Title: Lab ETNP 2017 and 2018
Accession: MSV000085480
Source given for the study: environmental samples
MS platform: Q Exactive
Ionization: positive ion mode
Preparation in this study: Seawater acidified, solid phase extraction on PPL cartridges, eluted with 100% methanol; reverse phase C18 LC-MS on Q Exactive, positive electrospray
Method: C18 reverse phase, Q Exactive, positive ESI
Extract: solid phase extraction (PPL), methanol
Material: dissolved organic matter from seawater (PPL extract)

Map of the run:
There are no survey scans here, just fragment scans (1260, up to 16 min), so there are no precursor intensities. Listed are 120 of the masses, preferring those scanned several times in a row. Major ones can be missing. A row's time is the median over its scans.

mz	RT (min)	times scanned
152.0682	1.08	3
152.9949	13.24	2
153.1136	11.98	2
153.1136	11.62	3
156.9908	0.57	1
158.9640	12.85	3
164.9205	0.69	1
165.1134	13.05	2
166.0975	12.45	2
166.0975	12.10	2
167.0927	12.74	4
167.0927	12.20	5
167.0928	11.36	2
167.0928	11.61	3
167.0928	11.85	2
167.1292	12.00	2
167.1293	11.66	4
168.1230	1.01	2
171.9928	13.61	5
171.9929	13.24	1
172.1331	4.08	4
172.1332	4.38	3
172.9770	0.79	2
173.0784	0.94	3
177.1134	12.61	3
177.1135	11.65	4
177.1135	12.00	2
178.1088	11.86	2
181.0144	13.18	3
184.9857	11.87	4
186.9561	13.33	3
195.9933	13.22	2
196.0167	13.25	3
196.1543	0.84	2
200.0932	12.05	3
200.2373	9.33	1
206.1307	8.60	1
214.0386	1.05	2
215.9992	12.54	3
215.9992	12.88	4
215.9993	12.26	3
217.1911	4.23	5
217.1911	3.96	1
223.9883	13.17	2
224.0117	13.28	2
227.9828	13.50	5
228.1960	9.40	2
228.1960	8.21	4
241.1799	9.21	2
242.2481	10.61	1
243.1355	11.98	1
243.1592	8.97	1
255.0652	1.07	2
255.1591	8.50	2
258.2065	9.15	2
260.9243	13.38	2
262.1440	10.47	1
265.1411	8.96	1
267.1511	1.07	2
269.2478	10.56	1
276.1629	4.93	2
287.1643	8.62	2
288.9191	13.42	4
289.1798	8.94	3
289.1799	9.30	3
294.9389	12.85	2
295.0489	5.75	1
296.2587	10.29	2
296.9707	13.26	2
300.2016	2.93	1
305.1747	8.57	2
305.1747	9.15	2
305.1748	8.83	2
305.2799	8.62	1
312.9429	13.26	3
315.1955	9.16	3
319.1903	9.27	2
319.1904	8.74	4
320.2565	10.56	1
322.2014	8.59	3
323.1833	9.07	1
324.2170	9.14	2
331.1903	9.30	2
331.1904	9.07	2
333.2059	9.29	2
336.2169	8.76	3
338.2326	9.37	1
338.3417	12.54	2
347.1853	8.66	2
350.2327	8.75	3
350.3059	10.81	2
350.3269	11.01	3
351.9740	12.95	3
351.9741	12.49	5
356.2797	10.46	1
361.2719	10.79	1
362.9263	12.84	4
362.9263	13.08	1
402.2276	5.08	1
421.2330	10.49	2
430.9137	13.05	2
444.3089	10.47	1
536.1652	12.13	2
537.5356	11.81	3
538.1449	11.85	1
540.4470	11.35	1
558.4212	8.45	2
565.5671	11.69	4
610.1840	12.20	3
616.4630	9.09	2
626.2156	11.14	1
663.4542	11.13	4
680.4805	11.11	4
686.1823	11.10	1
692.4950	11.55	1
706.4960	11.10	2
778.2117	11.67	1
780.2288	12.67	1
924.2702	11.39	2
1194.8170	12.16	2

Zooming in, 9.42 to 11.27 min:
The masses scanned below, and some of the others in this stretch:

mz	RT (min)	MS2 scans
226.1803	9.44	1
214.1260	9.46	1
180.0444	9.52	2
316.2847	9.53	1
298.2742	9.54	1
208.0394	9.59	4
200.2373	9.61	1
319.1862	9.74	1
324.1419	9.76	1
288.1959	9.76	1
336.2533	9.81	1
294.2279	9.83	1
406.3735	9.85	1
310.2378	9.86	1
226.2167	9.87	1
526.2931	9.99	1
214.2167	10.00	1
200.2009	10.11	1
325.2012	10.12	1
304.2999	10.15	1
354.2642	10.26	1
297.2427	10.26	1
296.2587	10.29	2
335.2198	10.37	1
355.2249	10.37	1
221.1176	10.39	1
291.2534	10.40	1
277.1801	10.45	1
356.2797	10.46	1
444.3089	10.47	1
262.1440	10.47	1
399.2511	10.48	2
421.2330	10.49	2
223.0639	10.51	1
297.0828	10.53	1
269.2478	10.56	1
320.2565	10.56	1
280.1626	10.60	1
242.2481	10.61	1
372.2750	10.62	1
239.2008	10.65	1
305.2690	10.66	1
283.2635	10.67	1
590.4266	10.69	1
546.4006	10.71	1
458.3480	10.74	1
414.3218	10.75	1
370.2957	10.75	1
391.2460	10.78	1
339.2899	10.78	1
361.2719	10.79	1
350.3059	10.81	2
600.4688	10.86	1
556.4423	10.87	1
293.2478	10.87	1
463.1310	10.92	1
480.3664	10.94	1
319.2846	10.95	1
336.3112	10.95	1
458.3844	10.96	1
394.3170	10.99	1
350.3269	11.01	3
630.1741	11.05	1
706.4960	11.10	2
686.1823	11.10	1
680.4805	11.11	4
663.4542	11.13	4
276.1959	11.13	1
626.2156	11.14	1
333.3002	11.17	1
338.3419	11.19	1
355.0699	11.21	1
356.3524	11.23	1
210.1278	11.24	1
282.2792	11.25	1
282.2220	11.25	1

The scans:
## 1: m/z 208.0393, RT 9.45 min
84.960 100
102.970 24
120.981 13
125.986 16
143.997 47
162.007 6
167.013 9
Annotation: Likely calcium adduct ion: CaC7H10N3O2+.

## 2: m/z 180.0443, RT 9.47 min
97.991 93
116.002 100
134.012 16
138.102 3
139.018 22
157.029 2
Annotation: Likely calcium adduct ion: CaC6H10N3O+.

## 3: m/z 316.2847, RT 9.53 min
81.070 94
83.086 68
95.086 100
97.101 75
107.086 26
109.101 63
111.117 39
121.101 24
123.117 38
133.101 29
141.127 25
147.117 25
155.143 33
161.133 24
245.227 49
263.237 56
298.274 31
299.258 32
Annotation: The ion is C18H38NO3+.
Peaks:
  299.258 = C18H35O3+ (NH3 lost)
  298.274 = C18H36NO2+ (H2O lost)
  263.237 = C18H31O+ (2 H2O + NH3 lost)
  245.227 = C18H29+
  161.133 = C12H17+
  155.143 = C10H19O+ (C8H19NO2 lost)
  147.117 = C11H15+
  141.127 = C9H17O+ (C9H21NO2 lost)
  133.101 = C10H13+
  123.117 = C9H15+
  121.101 = C9H13+
  111.117 = C8H15+
  109.101 = C8H13+
  107.086 = C8H11+
  97.101 = C7H13+
  95.086 = C7H11+
  83.086 = C6H11+
  81.070 = C6H9+

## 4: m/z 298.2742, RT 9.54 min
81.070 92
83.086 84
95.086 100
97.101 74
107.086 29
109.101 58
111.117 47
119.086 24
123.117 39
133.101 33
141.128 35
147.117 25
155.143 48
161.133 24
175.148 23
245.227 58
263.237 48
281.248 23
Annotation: The ion is C18H36NO2+.
Peaks:
  281.248 = C18H33O2+ (NH3 lost)
  263.237 = C18H31O+ (H2O + NH3 lost)
  245.227 = C18H29+ (2 H2O + NH3 lost)
  161.133 = C12H17+
  155.143 = C10H19O+ (C8H17NO lost)
  147.117 = C11H15+
  141.128 = C9H17O+ (C9H19NO lost)
  133.101 = C10H13+
  123.117 = C9H15+ (C9H21NO2 lost)
  119.086 = C9H11+
  111.117 = C8H15+ (C10H21NO2 lost)
  109.101 = C8H13+ (C10H23NO2 lost)
  107.086 = C8H11+
  97.101 = C7H13+
  95.086 = C7H11+
  83.086 = C6H11+
  81.070 = C6H9+

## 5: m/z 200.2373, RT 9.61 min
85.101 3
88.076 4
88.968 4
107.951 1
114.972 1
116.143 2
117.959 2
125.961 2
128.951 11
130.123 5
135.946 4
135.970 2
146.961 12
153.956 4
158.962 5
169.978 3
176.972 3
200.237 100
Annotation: Tentative composition C13H30N+. A better scan would help confirm this.

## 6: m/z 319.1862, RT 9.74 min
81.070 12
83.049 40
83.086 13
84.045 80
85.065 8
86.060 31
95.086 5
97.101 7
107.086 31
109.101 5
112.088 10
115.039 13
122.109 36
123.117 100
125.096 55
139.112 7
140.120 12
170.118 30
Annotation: Ion C14H27N2O6+, likely [M+NH4]+ of C14H23NO6; structure open. Likely class: Fatty Acyls. This ion alone may not settle the call.
Peaks:
  170.118 = C9H16NO2+ (C5H11NO4 lost)
  139.112 = C9H15O+ (C5H12N2O5 lost)
  125.096 = C8H13O+ (C6H14N2O5 lost)
  123.117 = C9H15+ (C5H12N2O6 lost)
  115.039 = C5H7O3+
  109.101 = C8H13+
  107.086 = C8H11+
  97.101 = C7H13+
  95.086 = C7H11+
  86.060 = C4H8NO+
  85.065 = C5H9O+
  84.045 = C4H6NO+
  83.086 = C6H11+
  83.049 = C5H7O+
  81.070 = C6H9+

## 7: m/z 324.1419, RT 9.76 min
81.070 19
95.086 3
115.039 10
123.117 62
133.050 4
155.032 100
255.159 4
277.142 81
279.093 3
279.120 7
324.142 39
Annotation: Comes out with scan 6, and together they fit one molecule, C14H23NO6, as [M+NH4]+ there and [M+Na]+ here. So this ion is probably C14H23NNaO6+.
Peaks:
  324.142 = precursor
  155.032 = C5H8NaO4+ (C9H15NO2 lost)
  133.050 = C5H9O4+ (C9H14NNaO2 lost)
  123.117 = C9H15+
  115.039 = C5H7O3+
  81.070 = C6H9+

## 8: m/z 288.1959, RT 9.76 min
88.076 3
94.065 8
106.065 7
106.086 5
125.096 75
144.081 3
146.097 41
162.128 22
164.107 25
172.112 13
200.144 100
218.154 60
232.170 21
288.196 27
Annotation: The ion is C18H26NO2+.
Peaks:
  288.196 = precursor
  232.170 = C15H22NO+ (C3H4O lost)
  218.154 = C14H20NO+ (C4H6O lost)
  200.144 = C14H18N+ (C4H8O2 lost)
  172.112 = C12H14N+ (C6H12O2 lost)
  164.107 = C10H14NO+ (C8H12O lost)
  162.128 = C11H16N+ (C7H10O2 lost)
  146.097 = C10H12N+ (C8H14O2 lost)
  125.096 = C8H13O+ (C10H13NO lost)
  106.086 = C4H12NO2+ (C14H14 lost)
  106.065 = C7H8N+ (C11H18O2 lost)
  94.065 = C6H8N+ (C12H18O2 lost)

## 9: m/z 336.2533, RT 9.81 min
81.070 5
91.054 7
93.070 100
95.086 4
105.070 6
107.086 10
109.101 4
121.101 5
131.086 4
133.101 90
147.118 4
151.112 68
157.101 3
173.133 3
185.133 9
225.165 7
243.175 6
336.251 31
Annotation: The ion is C20H34NO3+.
Peaks:
  336.251 = precursor
  243.175 = C17H23O+
  225.165 = C17H21+
  151.112 = C10H15O+ (C10H19NO2 lost)
  147.118 = C11H15+ (C9H19NO3 lost)
  133.101 = C10H13+
  131.086 = C10H11+
  121.101 = C9H13+
  109.101 = C8H13+
  107.086 = C8H11+
  105.070 = C8H9+
  95.086 = C7H11+
  93.070 = C7H9+
  91.054 = C7H7+
  81.070 = C6H9+

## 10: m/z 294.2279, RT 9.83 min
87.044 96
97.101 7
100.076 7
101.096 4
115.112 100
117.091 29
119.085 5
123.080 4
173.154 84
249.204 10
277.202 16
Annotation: The ion is C14H32NO5+.
Peaks:
  173.154 = C10H21O2+ (C4H11NO3 lost)
  119.085 = C9H11+
  117.091 = C6H13O2+ (C8H19NO3 lost)
  115.112 = C7H15O+ (C7H17NO4 lost)
  97.101 = C7H13+
  87.044 = C4H7O2+

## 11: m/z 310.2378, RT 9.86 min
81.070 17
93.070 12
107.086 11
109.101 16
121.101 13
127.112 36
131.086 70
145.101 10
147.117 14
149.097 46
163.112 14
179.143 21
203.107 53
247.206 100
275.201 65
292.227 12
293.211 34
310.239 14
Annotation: The ion is C18H32NO3+.
Peaks:
  310.239 = precursor
  293.211 = C18H29O3+ (NH3 lost)
  292.227 = C18H30NO2+ (H2O lost)
  275.201 = C18H27O2+ (H2O + NH3 lost)
  247.206 = C17H27O+ (CH5NO2 lost)
  179.143 = C12H19O+ (C6H13NO2 lost)
  163.112 = C11H15O+ (C7H17NO2 lost)
  149.097 = C10H13O+ (C8H19NO2 lost)
  147.117 = C11H15+ (C7H17NO3 lost)
  145.101 = C11H13+
  131.086 = C10H11+
  127.112 = C8H15O+ (C10H17NO2 lost)
  121.101 = C9H13+ (C9H19NO3 lost)
  109.101 = C8H13+
  107.086 = C8H11+
  93.070 = C7H9+
  81.070 = C6H9+

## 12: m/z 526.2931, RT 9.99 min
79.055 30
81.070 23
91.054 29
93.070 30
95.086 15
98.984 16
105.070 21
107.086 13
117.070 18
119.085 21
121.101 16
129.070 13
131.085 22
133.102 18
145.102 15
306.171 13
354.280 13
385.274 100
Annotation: lysophosphatidylethanolamine; LPE 22:6; C27H44NO7P; [M+H]+.
Peaks:
  385.274 = C25H37O3+ (C2H8NO4P lost)
  354.280 = C24H36NO+ (C3H9O6P lost)
  306.171 = C17H24NO4+
  145.102 = C11H13+
  133.102 = C10H13+
  131.085 = C10H11+
  129.070 = C10H9+
  121.101 = C9H13+
  119.085 = C9H11+
  117.070 = C9H9+
  107.086 = C8H11+
  105.070 = C8H9+
  98.984 = H4O4P+
  95.086 = C7H11+
  93.070 = C7H9+
  91.054 = C7H7+
  81.070 = C6H9+
  79.055 = C6H7+

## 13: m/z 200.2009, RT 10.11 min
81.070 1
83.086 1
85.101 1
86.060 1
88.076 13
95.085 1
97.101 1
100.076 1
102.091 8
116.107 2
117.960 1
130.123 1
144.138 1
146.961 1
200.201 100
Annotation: Ion C12H26NO+, likely [M+H]+ of C12H25NO; structure open.
Chance of each structure for C12H25NO [M+H]+:
  44% Dodecanamide, CCCCCCCCCCCC(N)=O
  5% N,N-Dimethyldecanamide, CCCCCCCCCC(=O)N(C)C
  51% none of these
Peaks:
  200.201 = precursor
  130.123 = C7H16NO+ (C5H10 lost)
  116.107 = C6H14NO+ (C6H12 lost)
  102.091 = C5H12NO+ (C7H14 lost)
  100.076 = C5H10NO+ (C7H16 lost)
  97.101 = C7H13+ (C5H13NO lost)
  95.085 = C7H11+
  88.076 = C4H10NO+ (C8H16 lost)
  86.060 = C4H8NO+ (C8H18 lost)
  85.101 = C6H13+ (C6H13NO lost)
  83.086 = C6H11+ (C6H15NO lost)
  81.070 = C6H9+

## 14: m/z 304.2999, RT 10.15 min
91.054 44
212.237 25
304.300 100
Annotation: The ion is C21H38N+. Likely class: Benzene and substituted derivatives.
Peaks:
  304.300 = precursor
  212.237 = C14H30N+ (C7H8 lost)
  91.054 = C7H7+

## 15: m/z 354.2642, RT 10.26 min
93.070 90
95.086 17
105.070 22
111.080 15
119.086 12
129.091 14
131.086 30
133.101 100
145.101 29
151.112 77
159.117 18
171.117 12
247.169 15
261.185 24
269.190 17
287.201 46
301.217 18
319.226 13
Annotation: Ion C20H36NO4+, likely [M+NH4]+ of C20H32O4; structure open.
Peaks:
  319.226 = C20H31O3+ (H2O + NH3 lost)
  301.217 = C20H29O2+ (2 H2O + NH3 lost)
  287.201 = C19H27O2+
  269.190 = C19H25O+
  261.185 = C17H25O2+
  171.117 = C13H15+
  159.117 = C12H15+
  151.112 = C10H15O+
  145.101 = C11H13+
  133.101 = C10H13+
  131.086 = C10H11+
  129.091 = C7H13O2+
  119.086 = C9H11+
  111.080 = C7H11O+
  105.070 = C8H9+
  95.086 = C7H11+
  93.070 = C7H9+

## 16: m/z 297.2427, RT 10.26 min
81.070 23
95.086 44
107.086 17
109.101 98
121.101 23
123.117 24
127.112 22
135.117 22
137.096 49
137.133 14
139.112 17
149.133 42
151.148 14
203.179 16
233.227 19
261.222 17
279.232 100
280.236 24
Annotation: The ion is C18H33O3+.
Peaks:
  279.232 = C18H31O2+ (H2O lost)
  261.222 = C18H29O+ (2 H2O lost)
  233.227 = C17H29+ (CH2O2 + H2O lost)
  203.179 = C15H23+
  151.148 = C11H19+ (C7H14O3 lost)
  149.133 = C11H17+ (C7H16O3 lost)
  139.112 = C9H15O+ (C9H18O2 lost)
  137.133 = C10H17+ (C8H16O3 lost)
  137.096 = C9H13O+ (C9H20O2 lost)
  135.117 = C10H15+ (C8H18O3 lost)
  127.112 = C8H15O+ (C10H18O2 lost)
  123.117 = C9H15+ (C9H18O3 lost)
  121.101 = C9H13+ (C9H20O3 lost)
  109.101 = C8H13+ (C10H20O3 lost)
  107.086 = C8H11+ (C10H22O3 lost)
  95.086 = C7H11+
  81.070 = C6H9+

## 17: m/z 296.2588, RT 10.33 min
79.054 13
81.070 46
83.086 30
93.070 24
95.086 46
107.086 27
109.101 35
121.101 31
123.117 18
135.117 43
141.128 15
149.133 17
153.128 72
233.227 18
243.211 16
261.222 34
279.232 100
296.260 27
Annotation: The ion is C18H34NO2+.
Peaks:
  296.260 = precursor
  279.232 = C18H31O2+ (NH3 lost)
  261.222 = C18H29O+ (H2O + NH3 lost)
  243.211 = C18H27+ (2 H2O + NH3 lost)
  233.227 = C17H29+ (CH5NO2 lost)
  153.128 = C10H17O+ (C8H17NO lost)
  149.133 = C11H17+ (C7H17NO2 lost)
  141.128 = C9H17O+ (C9H17NO lost)
  135.117 = C10H15+ (C8H19NO2 lost)
  123.117 = C9H15+ (C9H19NO2 lost)
  121.101 = C9H13+ (C9H21NO2 lost)
  109.101 = C8H13+ (C10H21NO2 lost)
  107.086 = C8H11+ (C10H23NO2 lost)
  95.086 = C7H11+
  93.070 = C7H9+
  83.086 = C6H11+
  81.070 = C6H9+
  79.054 = C6H7+

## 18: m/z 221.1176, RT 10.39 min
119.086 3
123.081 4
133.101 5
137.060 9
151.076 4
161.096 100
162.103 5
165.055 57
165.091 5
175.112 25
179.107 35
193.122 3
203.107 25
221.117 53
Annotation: The ion is C13H17O3+.
Peaks:
  221.117 = precursor
  203.107 = C13H15O2+ (H2O lost)
  179.107 = C11H15O2+ (C2H2O lost)
  175.112 = C12H15O+ (CH2O2 lost)
  165.091 = C10H13O2+ (C3H4O lost)
  165.055 = C9H9O3+ (C4H8 lost)
  161.096 = C11H13O+ (C2H4O2 lost)
  137.060 = C8H9O2+ (C5H8O lost)
  133.101 = C10H13+ (C3H4O3 lost)
  123.081 = C8H11O+ (C5H6O2 lost)

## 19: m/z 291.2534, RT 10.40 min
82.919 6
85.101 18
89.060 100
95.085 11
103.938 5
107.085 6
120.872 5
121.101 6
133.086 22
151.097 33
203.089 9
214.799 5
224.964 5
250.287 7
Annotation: Ion C16H35O4+, likely [M+H]+ of C16H34O4; structure open. Likely class: Organooxygen compounds.
Peaks:
  151.097 = C6H15O4+ (C10H20 lost)
  121.101 = C9H13+
  107.085 = C8H11+
  95.085 = C7H11+
  85.101 = C6H13+

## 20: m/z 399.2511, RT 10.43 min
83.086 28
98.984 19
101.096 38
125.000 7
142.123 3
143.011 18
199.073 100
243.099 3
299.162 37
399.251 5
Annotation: C18H39O7P, seen as [M+H]+. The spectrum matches Tri(butoxyethyl)phosphate, CCCCOCCOP(=O)(OCCOCCCC)OCCOCCCC (MSI level 2).
Peaks:
  399.251 = precursor
  299.162 = C12H28O6P+ (C6H12O lost)
  243.099 = C8H20O6P+ (C10H20O lost)
  199.073 = C6H16O5P+
  143.011 = C2H8O5P+
  125.000 = C2H6O4P+
  101.096 = C6H13O+
  98.984 = H4O4P+
  83.086 = C6H11+

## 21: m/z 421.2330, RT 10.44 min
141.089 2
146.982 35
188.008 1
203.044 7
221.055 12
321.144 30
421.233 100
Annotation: Ion C18H39NaO7P+, likely [M+Na]+ of C18H39O7P; structure open. Likely class: Organic phosphoric acids and derivatives.
Chance of each structure for C18H39O7P [M+Na]+:
  17% Tri(butoxyethyl)phosphate, CCCCOCCOP(=O)(OCCOCCCC)OCCOCCCC
  83% none of these
Peaks:
  421.233 = precursor
  321.144 = C12H27NaO6P+ (C6H12O lost)
  221.055 = C6H15NaO5P+
  203.044 = C6H13NaO4P+
  146.982 = C2H5NaO4P+
  141.089 = C6H14NaO2+

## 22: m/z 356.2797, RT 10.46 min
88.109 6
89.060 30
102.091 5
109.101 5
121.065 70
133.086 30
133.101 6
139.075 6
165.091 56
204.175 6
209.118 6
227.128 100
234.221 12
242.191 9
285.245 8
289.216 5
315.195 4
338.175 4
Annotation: The ion is C20H38NO4+.
Peaks:
  289.216 = C19H29O2+
  242.191 = C17H24N+
  234.221 = C16H28N+ (C4H10O4 lost)
  227.128 = C12H19O4+ (C8H19N lost)
  165.091 = C10H13O2+
  139.075 = C8H11O2+
  133.101 = C10H13+
  121.065 = C8H9O+
  109.101 = C8H13+

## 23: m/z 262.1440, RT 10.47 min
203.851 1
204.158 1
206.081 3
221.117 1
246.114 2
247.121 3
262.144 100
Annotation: The ion is C15H20NO3+.
Peaks:
  262.144 = precursor
  247.121 = C14H17NO3+•
  221.117 = C13H17O3+ (C2H3N lost)
  206.081 = C11H12NO3+ (C4H8 lost)

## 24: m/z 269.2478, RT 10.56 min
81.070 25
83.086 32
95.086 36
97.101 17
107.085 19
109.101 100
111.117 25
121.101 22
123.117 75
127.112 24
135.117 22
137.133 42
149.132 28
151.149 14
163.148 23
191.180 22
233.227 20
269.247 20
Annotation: Ion C17H33O2+, likely [M+H]+ of C17H32O2; structure open.
Peaks:
  269.247 = precursor
  233.227 = C17H29+ (2 H2O lost)
  191.180 = C14H23+
  151.149 = C11H19+ (C6H14O2 lost)
  137.133 = C10H17+ (C7H16O2 lost)
  135.117 = C10H15+
  127.112 = C8H15O+ (C9H18O lost)
  123.117 = C9H15+ (C8H18O2 lost)
  121.101 = C9H13+
  111.117 = C8H15+ (C9H18O2 lost)
  109.101 = C8H13+ (C9H20O2 lost)
  107.085 = C8H11+
  97.101 = C7H13+ (C10H20O2 lost)
  95.086 = C7H11+ (C10H22O2 lost)
  83.086 = C6H11+ (C11H22O2 lost)
  81.070 = C6H9+ (C11H24O2 lost)

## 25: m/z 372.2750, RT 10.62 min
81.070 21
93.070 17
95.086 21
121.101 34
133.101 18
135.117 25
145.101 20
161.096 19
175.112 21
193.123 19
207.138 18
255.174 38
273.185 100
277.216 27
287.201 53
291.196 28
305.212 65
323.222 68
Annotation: Ion C20H38NO5+, likely [M+NH4]+ of C20H34O5; structure open.
Peaks:
  323.222 = C19H31O4+
  305.212 = C19H29O3+
  291.196 = C18H27O3+
  287.201 = C19H27O2+
  277.216 = C18H29O2+
  273.185 = C18H25O2+
  255.174 = C18H23O+
  193.123 = C12H17O2+
  175.112 = C12H15O+
  161.096 = C11H13O+
  145.101 = C11H13+
  135.117 = C10H15+
  133.101 = C10H13+
  121.101 = C9H13+
  95.086 = C7H11+
  93.070 = C7H9+
  81.070 = C6H9+

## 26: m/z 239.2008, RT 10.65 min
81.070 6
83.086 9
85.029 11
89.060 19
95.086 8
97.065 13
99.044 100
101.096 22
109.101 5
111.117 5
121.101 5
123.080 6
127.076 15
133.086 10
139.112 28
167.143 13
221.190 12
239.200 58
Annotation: The ion is C15H27O2+.
Peaks:
  239.200 = precursor
  221.190 = C15H25O+ (H2O lost)
  167.143 = C11H19O+ (C4H8O lost)
  139.112 = C9H15O+ (C6H12O lost)
  127.076 = C7H11O2+ (C8H16 lost)
  123.080 = C8H11O+ (C7H16O lost)
  121.101 = C9H13+ (C6H14O2 lost)
  111.117 = C8H15+ (C7H12O2 lost)
  109.101 = C8H13+ (C7H14O2 lost)
  101.096 = C6H13O+ (C9H14O lost)
  99.044 = C5H7O2+ (C10H20 lost)
  97.065 = C6H9O+ (C9H18O lost)
  95.086 = C7H11+ (C8H16O2 lost)
  85.029 = C4H5O2+ (C11H22 lost)
  83.086 = C6H11+ (C9H16O2 lost)
  81.070 = C6H9+ (C9H18O2 lost)

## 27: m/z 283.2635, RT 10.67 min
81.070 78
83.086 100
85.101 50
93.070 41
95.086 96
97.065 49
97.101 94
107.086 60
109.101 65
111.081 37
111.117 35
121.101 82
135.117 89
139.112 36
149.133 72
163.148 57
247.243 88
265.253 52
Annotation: The ion is C18H35O2+.
Peaks:
  265.253 = C18H33O+ (H2O lost)
  247.243 = C18H31+ (2 H2O lost)
  149.133 = C11H17+
  139.112 = C9H15O+ (C9H20O lost)
  135.117 = C10H15+
  121.101 = C9H13+
  111.117 = C8H15+ (C10H20O2 lost)
  111.081 = C7H11O+ (C11H24O lost)
  109.101 = C8H13+ (C10H22O2 lost)
  107.086 = C8H11+
  97.101 = C7H13+ (C11H22O2 lost)
  97.065 = C6H9O+ (C12H26O lost)
  95.086 = C7H11+ (C11H24O2 lost)
  93.070 = C7H9+
  85.101 = C6H13+ (C12H22O2 lost)
  83.086 = C6H11+
  81.070 = C6H9+

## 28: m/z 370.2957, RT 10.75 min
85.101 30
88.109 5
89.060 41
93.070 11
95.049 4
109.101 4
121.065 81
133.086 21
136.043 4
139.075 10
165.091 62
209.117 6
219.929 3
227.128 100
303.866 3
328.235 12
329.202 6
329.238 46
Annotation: Ion C21H40NO4+, likely [M+NH4]+ of C21H36O4; structure open.
Chance of each structure for C21H36O4 [M+NH4]+:
  29% CCCCCCC(C)(C)c1ccc(OCCOCCOCCO)cc1
  71% none of these
Peaks:
  227.128 = C12H19O4+ (C9H21N lost)
  165.091 = C10H13O2+
  139.075 = C8H11O2+
  121.065 = C8H9O+
  109.101 = C8H13+
  95.049 = C6H7O+
  93.070 = C7H9+
  85.101 = C6H13+

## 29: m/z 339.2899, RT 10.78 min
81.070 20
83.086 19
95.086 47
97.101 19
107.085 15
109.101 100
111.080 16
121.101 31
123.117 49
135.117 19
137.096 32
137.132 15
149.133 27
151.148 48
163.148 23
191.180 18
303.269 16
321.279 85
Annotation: Level 3: related to FA 18:2, with +C3H6O (+58.0419 Da). So [M+H]+ of C21H38O3. The formula is firmer than the structure.
Peaks:
  321.279 = C21H37O2+ (H2O lost)
  303.269 = C21H35O+ (2 H2O lost)
  163.148 = C12H19+ (C9H20O3 lost)
  151.148 = C11H19+ (C10H20O3 lost)
  149.133 = C11H17+ (C10H22O3 lost)
  137.132 = C10H17+
  137.096 = C9H13O+
  135.117 = C10H15+
  123.117 = C9H15+
  121.101 = C9H13+
  111.080 = C7H11O+
  109.101 = C8H13+
  107.085 = C8H11+
  97.101 = C7H13+
  95.086 = C7H11+
  83.086 = C6H11+
  81.070 = C6H9+

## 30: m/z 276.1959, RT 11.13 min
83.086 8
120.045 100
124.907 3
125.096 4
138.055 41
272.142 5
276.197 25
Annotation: Tentatively Menthyl anthranilate, CC1CCC(C(C)C)C(OC(=O)c2ccccc2N)C1 (C17H25NO2, [M+H]+). Likely class: Prenol lipids.
Chance of each structure for C17H25NO2 [M+H]+:
  69% Menthyl anthranilate, CC1CCC(C(C)C)C(OC(=O)c2ccccc2N)C1
  15% Citronellyl anthranilate, CC(C)=CCCC(C)CCOC(=O)c1ccccc1N
  16% none of these
Peaks:
  276.197 = precursor
  138.055 = C7H8NO2+ (C10H18 lost)
  120.045 = C7H6NO+ (C10H20O lost)
  83.086 = C6H11+ (C11H15NO2 lost)

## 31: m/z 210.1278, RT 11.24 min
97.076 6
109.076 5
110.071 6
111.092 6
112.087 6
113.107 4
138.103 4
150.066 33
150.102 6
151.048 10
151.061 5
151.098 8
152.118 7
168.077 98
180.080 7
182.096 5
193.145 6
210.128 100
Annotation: Tentative composition C15H16N+. The call may need more than this one scan. Much of the strong signal is not assigned to this ion.

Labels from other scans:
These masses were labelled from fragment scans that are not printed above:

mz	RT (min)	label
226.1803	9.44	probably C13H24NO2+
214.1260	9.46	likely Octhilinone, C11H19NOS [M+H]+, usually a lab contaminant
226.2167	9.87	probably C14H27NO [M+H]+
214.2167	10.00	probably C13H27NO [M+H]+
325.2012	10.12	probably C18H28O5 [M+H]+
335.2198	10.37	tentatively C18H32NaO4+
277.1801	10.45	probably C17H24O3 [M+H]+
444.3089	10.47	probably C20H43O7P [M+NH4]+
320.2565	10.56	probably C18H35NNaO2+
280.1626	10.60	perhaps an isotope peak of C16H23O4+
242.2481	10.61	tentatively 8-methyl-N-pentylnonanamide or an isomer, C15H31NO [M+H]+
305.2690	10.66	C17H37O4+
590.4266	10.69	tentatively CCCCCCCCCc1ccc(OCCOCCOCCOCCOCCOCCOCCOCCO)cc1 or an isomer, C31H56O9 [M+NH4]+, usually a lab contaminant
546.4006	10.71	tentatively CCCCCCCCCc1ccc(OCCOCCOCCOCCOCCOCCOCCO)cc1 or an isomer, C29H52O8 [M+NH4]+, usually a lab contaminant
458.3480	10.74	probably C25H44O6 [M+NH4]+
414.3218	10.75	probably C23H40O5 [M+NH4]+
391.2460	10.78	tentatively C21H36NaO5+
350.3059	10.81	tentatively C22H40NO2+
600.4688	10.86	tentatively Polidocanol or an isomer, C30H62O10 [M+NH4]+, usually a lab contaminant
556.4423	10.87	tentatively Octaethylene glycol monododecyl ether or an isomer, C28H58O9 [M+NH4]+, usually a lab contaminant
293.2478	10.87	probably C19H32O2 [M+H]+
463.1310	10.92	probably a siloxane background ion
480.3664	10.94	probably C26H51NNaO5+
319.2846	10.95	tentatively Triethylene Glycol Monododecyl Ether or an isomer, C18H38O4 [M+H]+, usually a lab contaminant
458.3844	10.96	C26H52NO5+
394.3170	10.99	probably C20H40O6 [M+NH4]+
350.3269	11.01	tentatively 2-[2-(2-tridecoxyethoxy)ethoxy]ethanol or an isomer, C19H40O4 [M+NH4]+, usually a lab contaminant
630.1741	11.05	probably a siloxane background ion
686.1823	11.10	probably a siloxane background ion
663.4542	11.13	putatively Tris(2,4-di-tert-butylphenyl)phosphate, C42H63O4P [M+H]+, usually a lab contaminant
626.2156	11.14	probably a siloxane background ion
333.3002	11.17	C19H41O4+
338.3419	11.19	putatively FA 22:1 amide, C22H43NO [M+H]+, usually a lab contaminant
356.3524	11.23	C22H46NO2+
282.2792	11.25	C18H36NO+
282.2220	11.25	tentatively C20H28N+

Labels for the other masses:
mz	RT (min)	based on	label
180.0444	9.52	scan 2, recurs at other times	probably a calcium adduct ion (perhaps background, or a peak's tail)
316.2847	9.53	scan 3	C18H38NO3+
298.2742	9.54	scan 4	C18H36NO2+
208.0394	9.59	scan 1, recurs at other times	probably a calcium adduct ion (perhaps background, or a peak's tail)
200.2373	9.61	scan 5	tentatively C13H30N+
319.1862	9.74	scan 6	probably C14H23NO6 [M+NH4]+
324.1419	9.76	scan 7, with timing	probably [M+Na]+ of the molecule that gives 319.1862 (C14H23NO6)
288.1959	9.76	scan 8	C18H26NO2+
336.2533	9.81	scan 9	C20H34NO3+
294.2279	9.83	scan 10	C14H32NO5+
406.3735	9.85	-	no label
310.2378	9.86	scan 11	C18H32NO3+
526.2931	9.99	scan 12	LPE 22:6, C27H44NO7P [M+H]+
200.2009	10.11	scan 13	probably C12H25NO [M+H]+
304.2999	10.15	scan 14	C21H38N+
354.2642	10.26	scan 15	probably C20H32O4 [M+NH4]+
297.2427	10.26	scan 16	C18H33O3+
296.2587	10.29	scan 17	C18H34NO2+
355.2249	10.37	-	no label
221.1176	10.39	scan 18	C13H17O3+
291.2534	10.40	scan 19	probably C16H34O4 [M+H]+
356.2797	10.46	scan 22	C20H38NO4+
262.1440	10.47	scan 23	C15H20NO3+
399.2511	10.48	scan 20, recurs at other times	putatively Tri(butoxyethyl)phosphate, C18H39O7P [M+H]+, usually a lab contaminant (perhaps background, or a peak's tail)
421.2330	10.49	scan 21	probably C18H39O7P [M+Na]+
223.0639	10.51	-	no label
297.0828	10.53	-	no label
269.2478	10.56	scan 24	probably C17H32O2 [M+H]+
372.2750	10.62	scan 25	probably C20H34O5 [M+NH4]+
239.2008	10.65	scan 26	C15H27O2+
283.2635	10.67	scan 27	C18H35O2+
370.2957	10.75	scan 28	probably C21H36O4 [M+NH4]+
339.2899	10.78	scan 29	probably C21H38O3 [M+H]+
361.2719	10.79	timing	probably [M+Na]+ of the molecule that gives 339.2899 (C21H38O3)
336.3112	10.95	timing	probably [M+NH4]+ of the molecule that gives 319.2846 (tentatively Triethylene Glycol Monododecyl Ether or an isomer), usually a lab contaminant
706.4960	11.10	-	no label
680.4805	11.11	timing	probably [M+NH4]+ of the molecule that gives 663.4542 (putatively Tris(2,4-di-tert-butylphenyl)phosphate), usually a lab contaminant
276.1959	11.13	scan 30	tentatively Menthyl anthranilate, C17H25NO2 [M+H]+
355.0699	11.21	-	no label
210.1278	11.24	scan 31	tentatively C15H16N+ (the spectrum may be mixed)

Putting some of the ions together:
- At 9.74 min, 2 masses probably come from one molecule, C14H23NO6: 319.1862 [M+NH4]+ and 324.1419 [M+Na]+.
- At 10.78 min, 2 masses probably come from one molecule, C21H38O3: 339.2899 [M+H]+ and 361.2719 [M+Na]+.
- At 10.95 min, 2 masses probably come from one molecule, tentatively Triethylene Glycol Monododecyl Ether or an isomer (C18H38O4), usually a lab contaminant: 319.2846 [M+H]+ and 336.3112 [M+NH4]+.
- At 11.13 min, 2 masses probably come from one molecule, putatively Tris(2,4-di-tert-butylphenyl)phosphate (C42H63O4P), usually a lab contaminant: 663.4542 [M+H]+ and 680.4805 [M+NH4]+.